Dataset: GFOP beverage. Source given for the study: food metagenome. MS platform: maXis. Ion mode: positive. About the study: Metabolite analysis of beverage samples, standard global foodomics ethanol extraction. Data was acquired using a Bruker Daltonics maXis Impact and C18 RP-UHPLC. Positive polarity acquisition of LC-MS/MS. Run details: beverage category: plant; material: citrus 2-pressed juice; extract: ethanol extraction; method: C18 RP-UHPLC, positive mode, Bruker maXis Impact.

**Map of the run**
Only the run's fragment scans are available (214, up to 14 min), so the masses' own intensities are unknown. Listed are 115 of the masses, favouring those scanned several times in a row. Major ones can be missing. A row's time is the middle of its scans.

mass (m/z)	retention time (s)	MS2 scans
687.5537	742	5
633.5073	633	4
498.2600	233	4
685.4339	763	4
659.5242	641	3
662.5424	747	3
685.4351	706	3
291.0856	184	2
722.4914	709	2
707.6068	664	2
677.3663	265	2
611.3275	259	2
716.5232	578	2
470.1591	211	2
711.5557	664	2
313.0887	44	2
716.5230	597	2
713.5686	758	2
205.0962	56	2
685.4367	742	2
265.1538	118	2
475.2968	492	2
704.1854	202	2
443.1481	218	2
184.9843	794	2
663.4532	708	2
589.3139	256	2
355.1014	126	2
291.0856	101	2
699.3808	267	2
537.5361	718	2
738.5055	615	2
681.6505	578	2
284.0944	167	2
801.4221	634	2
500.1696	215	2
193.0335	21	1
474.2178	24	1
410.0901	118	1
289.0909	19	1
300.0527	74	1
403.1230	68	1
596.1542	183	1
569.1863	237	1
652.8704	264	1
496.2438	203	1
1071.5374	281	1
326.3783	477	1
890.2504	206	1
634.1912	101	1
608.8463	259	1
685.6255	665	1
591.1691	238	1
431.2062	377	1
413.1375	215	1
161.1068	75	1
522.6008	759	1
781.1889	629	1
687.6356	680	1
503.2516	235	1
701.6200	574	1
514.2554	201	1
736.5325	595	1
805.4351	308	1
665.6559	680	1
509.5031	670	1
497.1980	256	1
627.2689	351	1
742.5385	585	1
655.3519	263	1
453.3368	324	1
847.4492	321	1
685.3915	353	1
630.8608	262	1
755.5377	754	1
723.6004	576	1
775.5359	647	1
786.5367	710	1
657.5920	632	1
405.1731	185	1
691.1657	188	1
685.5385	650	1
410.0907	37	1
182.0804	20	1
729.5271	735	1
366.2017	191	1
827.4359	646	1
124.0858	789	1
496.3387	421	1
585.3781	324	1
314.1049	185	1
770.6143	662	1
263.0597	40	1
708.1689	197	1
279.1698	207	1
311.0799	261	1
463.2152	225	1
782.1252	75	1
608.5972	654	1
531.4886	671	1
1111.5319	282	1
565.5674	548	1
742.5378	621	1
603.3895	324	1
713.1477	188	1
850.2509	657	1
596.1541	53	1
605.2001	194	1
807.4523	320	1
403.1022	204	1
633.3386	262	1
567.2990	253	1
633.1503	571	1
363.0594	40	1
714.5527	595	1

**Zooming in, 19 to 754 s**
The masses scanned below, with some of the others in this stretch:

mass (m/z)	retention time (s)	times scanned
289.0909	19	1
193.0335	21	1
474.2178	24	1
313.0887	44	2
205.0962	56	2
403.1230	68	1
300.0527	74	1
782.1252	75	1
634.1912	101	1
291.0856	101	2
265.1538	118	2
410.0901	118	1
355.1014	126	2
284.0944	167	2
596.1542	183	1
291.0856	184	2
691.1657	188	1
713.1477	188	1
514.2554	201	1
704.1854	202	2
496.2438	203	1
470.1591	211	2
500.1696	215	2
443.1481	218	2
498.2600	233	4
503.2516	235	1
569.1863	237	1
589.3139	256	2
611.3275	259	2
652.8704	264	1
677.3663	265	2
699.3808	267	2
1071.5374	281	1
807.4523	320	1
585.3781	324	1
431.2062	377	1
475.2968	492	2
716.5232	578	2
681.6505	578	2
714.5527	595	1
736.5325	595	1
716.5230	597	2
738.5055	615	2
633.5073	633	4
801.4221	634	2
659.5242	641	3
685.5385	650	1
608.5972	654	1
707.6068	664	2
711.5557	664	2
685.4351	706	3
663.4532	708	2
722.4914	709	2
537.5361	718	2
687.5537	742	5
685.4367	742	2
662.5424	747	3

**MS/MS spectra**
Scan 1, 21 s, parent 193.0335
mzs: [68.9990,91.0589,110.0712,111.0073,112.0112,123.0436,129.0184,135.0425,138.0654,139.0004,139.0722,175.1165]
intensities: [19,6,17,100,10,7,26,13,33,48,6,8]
Ion formula C6H9O7+; adduct and structure open. This ion alone may not settle the call.

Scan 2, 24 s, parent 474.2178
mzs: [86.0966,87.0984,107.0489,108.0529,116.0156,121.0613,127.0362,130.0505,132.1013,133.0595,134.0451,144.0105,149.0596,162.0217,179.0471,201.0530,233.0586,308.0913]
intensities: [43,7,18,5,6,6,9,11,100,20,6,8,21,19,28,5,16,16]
Low-mass fragments fit 132.1013 C6H14NO2+, 107.0489 C7H7O+, 86.0966 C5H12N+. Often a marker: 86.0966 (leucine or isoleucine immonium); isomers are possible.

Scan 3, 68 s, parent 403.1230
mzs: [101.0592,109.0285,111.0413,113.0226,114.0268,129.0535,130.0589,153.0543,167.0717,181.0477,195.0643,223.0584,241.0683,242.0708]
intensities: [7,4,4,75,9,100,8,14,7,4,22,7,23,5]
Likely formula C17H22O11 ([M+H]+, ion C17H23O11+). Estimated probability 0.78.
Peaks:
- 101.0592 C5H9O2+
- 109.0285 C6H5O2+
- 113.0226 C5H5O3+
- 129.0535 C6H9O3+
- 153.0543 C8H9O3+
- 181.0477 C9H9O4+
- 195.0643 C10H11O4+
- 223.0584 C11H11O5+ loss of C6H12O6
- 241.0683 C11H13O6+ loss of C6H10O5

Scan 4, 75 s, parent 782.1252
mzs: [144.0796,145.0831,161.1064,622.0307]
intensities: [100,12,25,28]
Low-mass fragments fit 161.1064 C10H13N2+, 144.0796 C10H10N+.

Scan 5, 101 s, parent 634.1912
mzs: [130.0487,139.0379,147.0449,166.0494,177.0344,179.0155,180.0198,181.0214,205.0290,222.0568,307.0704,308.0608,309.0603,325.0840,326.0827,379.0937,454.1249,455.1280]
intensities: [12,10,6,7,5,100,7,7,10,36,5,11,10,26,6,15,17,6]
Losses from the precursor: C6H12O6 to 454.1249. Low-mass fragments fit 130.0487 C5H8NO3+.

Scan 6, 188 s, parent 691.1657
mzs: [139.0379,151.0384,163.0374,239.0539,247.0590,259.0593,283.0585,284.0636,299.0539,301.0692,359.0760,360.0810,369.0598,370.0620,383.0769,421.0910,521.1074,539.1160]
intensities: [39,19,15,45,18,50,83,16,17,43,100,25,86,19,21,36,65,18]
Likely formula C35H30O15 ([M+H]+, ion C35H31O15+). Estimated probability 0.90.
Peaks:
- 139.0379 C7H7O3+
- 151.0384 C8H7O3+
- 163.0374 C9H7O3+
- 239.0539 C11H11O6+
- 247.0590 C13H11O5+
- 259.0593 C14H11O5+
- 283.0585 C16H11O5+
- 299.0539 C16H11O6+
- 301.0692 C16H13O6+
- 359.0760 C18H15O8+
- 369.0598 C19H13O8+
- 421.0910 C23H17O8+
- 521.1074 C27H21O11+ loss of C8H10O4
- 539.1160 C27H23O12+ loss of C8H8O3

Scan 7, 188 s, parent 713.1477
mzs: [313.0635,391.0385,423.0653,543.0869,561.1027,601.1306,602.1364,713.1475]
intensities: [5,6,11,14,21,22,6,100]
Appears at about the same time as scan 6, and the two masses fit one molecule, C35H30O15, as [M+H]+ there and [M+Na]+ here. The ion is then C35H30NaO15+.
Peaks:
- 423.0653 C20H16NaO9+
- 561.1027 C29H21O12+ loss of C6H9NaO3
- 713.1475 C35H30NaO15+ precursor

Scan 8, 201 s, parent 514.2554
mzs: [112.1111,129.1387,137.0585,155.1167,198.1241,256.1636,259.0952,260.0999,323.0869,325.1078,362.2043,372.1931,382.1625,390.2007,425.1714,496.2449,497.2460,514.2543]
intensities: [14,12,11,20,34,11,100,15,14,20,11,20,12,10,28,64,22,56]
Best ion formula, uncertain: C27H36N3O7+. Estimated probability 0.65.
Peaks:
- 112.1111 C7H14N+
- 129.1387 C7H17N2+
- 137.0585 C8H9O2+
- 155.1167 C8H15N2O+
- 256.1636 C12H22N3O3+
- 259.0952 C15H15O4+
- 323.0869 C14H15N2O7+ loss of C13H21N
- 362.2043 C19H28N3O4+ loss of C8H8O3
- 372.1931 C25H26NO2+
- 382.1625 C22H24NO5+ loss of C5H12N2O2
- 390.2007 C20H28N3O5+ loss of C7H8O2
- 514.2543 C27H36N3O7+ precursor

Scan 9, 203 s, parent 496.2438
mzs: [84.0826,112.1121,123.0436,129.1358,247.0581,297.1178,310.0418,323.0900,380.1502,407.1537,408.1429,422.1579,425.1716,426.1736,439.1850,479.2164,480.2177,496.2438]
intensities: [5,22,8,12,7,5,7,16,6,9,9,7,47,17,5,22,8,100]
Likely formula C27H33N3O6 ([M+H]+, ion C27H34N3O6+). Estimated probability 0.92.
Peaks:
- 112.1121 C7H14N+
- 123.0436 C7H7O2+
- 247.0581 C13H11O5+
- 297.1178 C14H19NO6+•
- 323.0900 C19H15O5+ loss of C8H19N3O
- 380.1502 C25H20N2O2+•
- 408.1429 C23H22NO6+ loss of C4H12N2
- 422.1579 C24H24NO6+ loss of C3H10N2
- 439.1850 C24H27N2O6+ loss of C3H7N
- 479.2164 C27H31N2O6+ loss of NH3
- 496.2438 C27H34N3O6+ precursor
Chance of each structure for C27H33N3O6 [M+H]+:
- COc1ccc2cc1Oc1cc(cc(OC)c1O)C=CC(=O)NCCCCNCCCNC(=O)C=C2 11%
- COc1cc2cc(OC)c1C=CC(=O)NCCCCNCCCNC(=O)C=Cc1ccc(O)c(c1)O2 9%
- COc1c2ccc(c1OC)Oc1cc(ccc1O)C=CC(=O)NCCCNCCCCNC(=O)C=C2 8%
- none of these 72%

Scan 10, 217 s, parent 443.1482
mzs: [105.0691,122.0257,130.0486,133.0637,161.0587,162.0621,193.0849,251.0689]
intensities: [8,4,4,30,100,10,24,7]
Likely formula C19H26N2O8S ([M+H]+, ion C19H27N2O8S+). Estimated probability 0.88. Class: Carboxylic acids and derivatives.
Peaks:
- 105.0691 C8H9+
- 122.0257 C3H8NO2S+
- 130.0486 C5H8NO3+
- 133.0637 C9H9O+
- 161.0587 C10H9O2+
- 193.0849 C11H13O3+
Chance of each structure for C19H26N2O8S [M+H]+:
- N-gamma-glutamyl-S-sinapyl-cysteine, COc1cc(C=CCSCC(NC(=O)CCC(N)C(=O)O)C(=O)O)cc(OC)c1O 27%
- none of these 73%

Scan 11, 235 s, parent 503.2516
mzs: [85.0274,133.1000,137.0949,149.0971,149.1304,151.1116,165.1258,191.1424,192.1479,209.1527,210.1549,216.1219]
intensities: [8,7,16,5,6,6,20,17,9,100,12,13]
Low-mass fragments fit 151.1116 C10H15O+, 133.1000 C10H13+, 85.0274 C4H5O2+.

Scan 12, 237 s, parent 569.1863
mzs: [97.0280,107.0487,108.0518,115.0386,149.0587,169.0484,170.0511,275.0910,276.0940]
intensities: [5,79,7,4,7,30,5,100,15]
Likely formula C26H32O14 ([M+H]+, ion C26H33O14+). Estimated probability 1.00. Class: Flavonoids.
Peaks:
- 97.0280 C5H5O2+
- 107.0487 C7H7O+
- 115.0386 C5H7O3+
- 149.0587 C9H9O2+
- 169.0484 C8H9O4+
- 275.0910 C15H15O5+

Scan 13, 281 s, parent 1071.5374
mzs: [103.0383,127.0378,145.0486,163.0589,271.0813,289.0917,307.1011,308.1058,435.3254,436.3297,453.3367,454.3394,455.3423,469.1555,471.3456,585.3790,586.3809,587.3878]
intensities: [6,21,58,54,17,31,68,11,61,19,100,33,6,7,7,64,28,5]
Best ion formula, uncertain: C53H83O22+. Estimated probability 0.87.
Peaks:
- 103.0383 C4H7O3+
- 127.0378 C6H7O3+
- 145.0486 C6H9O4+
- 163.0589 C6H11O5+
- 289.0917 C12H17O8+
- 307.1011 C12H19O9+
- 435.3254 C30H43O2+
- 469.1555 C36H21O+
- 471.3456 C30H47O4+

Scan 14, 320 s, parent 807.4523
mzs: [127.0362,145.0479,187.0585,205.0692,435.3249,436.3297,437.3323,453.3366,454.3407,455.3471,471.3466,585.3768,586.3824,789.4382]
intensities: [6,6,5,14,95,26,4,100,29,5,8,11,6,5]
Best ion formula, uncertain: C43H67O14+.

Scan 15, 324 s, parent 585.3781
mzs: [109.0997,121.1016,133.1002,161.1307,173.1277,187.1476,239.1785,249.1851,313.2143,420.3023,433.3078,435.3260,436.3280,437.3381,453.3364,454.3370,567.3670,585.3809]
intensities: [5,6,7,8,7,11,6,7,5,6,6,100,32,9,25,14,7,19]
Best ion formula, uncertain: C35H53O7+. This ion alone may not settle the call.

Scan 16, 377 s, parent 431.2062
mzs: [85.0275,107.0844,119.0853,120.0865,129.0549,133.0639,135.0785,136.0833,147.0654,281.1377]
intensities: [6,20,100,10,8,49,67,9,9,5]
Best ion formula, uncertain: C24H31O7+. Estimated probability 0.58.
Peaks:
- 85.0275 C4H5O2+
- 107.0844 C8H11+
- 119.0853 C9H11+
- 129.0549 C6H9O3+
- 133.0639 C9H9O+
- 281.1377 C15H21O5+ loss of C9H10O2

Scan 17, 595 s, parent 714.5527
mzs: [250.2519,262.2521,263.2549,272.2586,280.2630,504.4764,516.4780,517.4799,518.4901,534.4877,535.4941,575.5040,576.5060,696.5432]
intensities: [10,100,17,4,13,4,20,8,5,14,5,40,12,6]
A weak lead: HexCer 34:2;O3, C40H75NO9, [M+H]+. Estimated probability 0.54.
Peaks:
- 250.2519 C17H32N+
- 262.2521 C18H32N+
- 280.2630 C18H34NO+
- 504.4764 C33H62NO2+
- 518.4901 C34H64NO2+ loss of C6H12O7
- 534.4877 C34H64NO3+ loss of C6H12O6

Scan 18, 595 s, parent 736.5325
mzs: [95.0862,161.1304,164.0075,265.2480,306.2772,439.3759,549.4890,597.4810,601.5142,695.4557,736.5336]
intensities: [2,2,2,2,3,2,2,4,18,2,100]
Comes out with scan 17, and the two masses fit one molecule, C40H75NO9, as [M+H]+ there and [M+Na]+ here. A weak lead: HexCer 34:2;O3, C40H75NO9, [M+Na]+. This ion alone may not settle the call. Estimated probability 0.89.
Peaks:
- 164.0075 C6H5NaO4+•
- 265.2480 C16H34NaO+
- 306.2772 C20H36NO+
- 439.3759 C27H51O4+
- 736.5336 C40H75NNaO9+ precursor

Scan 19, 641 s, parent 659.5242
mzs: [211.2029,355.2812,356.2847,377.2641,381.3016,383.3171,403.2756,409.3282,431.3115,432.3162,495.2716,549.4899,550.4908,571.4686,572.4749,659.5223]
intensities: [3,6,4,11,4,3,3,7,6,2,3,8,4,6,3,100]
Best ion formula, uncertain: C39H72NaO6+.
Peaks:
- 377.2641 C21H38NaO4+
- 431.3115 C25H44NaO4+
- 659.5223 C39H72NaO6+ precursor

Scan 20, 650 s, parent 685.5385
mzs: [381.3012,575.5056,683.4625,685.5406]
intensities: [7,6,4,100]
Best ion formula, uncertain: C43H73O6+. This scan alone may not settle the call.

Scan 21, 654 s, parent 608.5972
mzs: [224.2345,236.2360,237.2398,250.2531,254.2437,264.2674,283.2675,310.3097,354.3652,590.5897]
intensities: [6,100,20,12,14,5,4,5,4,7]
Tentative formulas, best first: C39H78NO3+ 0.82. The first would be C39H77NO3 as [M+H]+. Under C39H78NO3+: fragments: 310.3097 C20H40NO+, 264.2674 C18H34N+, 236.2360 C16H30N+.

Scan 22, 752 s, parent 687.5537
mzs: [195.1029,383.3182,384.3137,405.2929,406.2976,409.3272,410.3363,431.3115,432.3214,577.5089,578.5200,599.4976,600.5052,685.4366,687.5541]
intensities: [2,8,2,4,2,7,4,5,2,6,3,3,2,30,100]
Best ion formula, uncertain: C41H76NaO6+. This scan alone may not settle the call.

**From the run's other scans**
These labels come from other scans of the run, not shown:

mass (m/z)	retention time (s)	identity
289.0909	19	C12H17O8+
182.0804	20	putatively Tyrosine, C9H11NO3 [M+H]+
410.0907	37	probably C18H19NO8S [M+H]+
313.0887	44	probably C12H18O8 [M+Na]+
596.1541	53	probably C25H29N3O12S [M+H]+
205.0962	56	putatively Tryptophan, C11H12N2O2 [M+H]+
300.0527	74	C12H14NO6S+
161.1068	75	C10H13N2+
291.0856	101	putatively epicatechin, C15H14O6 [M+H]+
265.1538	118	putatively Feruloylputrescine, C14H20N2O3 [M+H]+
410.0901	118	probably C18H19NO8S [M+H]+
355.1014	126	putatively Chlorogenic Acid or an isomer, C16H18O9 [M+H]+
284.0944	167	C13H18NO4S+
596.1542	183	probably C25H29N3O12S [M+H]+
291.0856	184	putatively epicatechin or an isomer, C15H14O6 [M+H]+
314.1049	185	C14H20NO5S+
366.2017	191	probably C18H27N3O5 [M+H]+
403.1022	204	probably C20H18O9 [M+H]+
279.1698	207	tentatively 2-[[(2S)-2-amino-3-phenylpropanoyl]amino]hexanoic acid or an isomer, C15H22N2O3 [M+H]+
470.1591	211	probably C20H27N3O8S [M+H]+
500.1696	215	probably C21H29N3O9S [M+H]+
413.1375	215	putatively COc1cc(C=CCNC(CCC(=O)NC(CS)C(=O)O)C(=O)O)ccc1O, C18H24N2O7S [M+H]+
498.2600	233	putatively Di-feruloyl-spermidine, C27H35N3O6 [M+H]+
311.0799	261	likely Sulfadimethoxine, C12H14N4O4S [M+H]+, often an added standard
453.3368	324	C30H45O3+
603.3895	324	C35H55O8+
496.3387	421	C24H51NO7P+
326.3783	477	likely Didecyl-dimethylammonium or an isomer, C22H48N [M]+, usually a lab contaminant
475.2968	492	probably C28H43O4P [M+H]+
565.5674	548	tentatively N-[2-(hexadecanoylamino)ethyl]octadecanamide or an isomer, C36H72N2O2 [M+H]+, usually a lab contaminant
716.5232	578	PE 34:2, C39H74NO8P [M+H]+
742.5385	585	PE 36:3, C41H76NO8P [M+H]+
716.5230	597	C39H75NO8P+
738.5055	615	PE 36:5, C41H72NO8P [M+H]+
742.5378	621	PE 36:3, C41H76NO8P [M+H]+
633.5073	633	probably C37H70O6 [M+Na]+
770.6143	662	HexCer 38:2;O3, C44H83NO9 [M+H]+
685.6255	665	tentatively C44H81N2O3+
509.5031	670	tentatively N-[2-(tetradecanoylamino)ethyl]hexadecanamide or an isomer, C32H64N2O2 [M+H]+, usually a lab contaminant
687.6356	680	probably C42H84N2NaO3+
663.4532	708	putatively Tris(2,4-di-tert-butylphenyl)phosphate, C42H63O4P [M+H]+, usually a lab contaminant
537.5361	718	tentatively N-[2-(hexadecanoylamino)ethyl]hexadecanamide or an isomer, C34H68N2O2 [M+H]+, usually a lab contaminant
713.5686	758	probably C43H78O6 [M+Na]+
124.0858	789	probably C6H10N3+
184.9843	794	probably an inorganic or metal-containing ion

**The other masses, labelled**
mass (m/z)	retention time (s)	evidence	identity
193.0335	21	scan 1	probably C6H9O7+
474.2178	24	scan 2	no label
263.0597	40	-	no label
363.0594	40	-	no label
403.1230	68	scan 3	probably C17H22O11 [M+H]+
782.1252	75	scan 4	no label
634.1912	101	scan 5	no label
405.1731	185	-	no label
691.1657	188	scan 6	probably C35H30O15 [M+H]+
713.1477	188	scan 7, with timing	probably [M+Na]+ of the molecule that gives 691.1657 (C35H30O15)
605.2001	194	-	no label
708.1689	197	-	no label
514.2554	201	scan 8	tentatively C27H36N3O7+
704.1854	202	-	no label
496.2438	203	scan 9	probably C27H33N3O6 [M+H]+
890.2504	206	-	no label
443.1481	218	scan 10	probably C19H26N2O8S [M+H]+
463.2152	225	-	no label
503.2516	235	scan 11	no label
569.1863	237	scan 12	probably C26H32O14 [M+H]+
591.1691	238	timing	probably [M+Na]+ of the molecule that gives 569.1863 (C26H32O14)
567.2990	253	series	probably a PEG-type polymer or detergent, in a series with steps of C2H4O
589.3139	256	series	probably a PEG-type polymer or detergent, in a series with steps of C2H4O
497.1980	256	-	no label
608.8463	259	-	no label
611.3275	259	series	probably a PEG-type polymer or detergent, in a series with steps of C2H4O
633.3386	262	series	probably a PEG-type polymer or detergent, in a series with steps of C2H4O
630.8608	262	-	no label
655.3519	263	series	probably a PEG-type polymer or detergent, in a series with steps of C2H4O
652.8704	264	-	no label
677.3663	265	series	probably a PEG-type polymer or detergent, in a series with steps of C2H4O
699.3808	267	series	probably a PEG-type polymer or detergent, in a series with steps of C2H4O
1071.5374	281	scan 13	tentatively C53H83O22+
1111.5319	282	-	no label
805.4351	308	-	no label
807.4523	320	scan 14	tentatively C43H67O14+
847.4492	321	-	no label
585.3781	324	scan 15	tentatively C35H53O7+
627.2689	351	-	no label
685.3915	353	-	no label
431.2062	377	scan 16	tentatively C24H31O7+
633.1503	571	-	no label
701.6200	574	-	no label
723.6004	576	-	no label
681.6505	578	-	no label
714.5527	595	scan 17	tentatively HexCer 34:2;O3, C40H75NO9 [M+H]+
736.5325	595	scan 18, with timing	probably [M+Na]+ of the molecule that gives 714.5527 (tentatively HexCer 34:2;O3)
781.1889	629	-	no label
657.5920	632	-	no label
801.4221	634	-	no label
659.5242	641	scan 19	tentatively C39H72NaO6+
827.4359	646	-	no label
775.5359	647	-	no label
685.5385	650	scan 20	tentatively C43H73O6+
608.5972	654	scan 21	no label
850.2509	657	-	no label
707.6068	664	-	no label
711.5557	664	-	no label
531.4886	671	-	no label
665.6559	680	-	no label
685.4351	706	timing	probably [M+Na]+ of the molecule that gives 663.4532 (putatively Tris(2,4-di-tert-butylphenyl)phosphate), usually a lab contaminant
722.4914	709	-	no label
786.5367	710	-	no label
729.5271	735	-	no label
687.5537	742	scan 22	tentatively C41H76NaO6+
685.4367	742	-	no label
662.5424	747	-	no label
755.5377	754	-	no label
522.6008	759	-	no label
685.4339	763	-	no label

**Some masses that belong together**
- At 188 s, 2 masses probably come from one molecule, C35H30O15: 691.1657 [M+H]+ and 713.1477 [M+Na]+.
- At 237 s, 2 masses probably come from one molecule, C26H32O14: 569.1863 [M+H]+ and 591.1691 [M+Na]+.
- At 595 s, 2 masses probably come from one molecule, tentatively HexCer 34:2;O3 (C40H75NO9): 714.5527 [M+H]+ and 736.5325 [M+Na]+.
- At 708 s, 2 masses probably come from one molecule, putatively Tris(2,4-di-tert-butylphenyl)phosphate (C42H63O4P), usually a lab contaminant: 663.4532 [M+H]+ and 685.4351 [M+Na]+.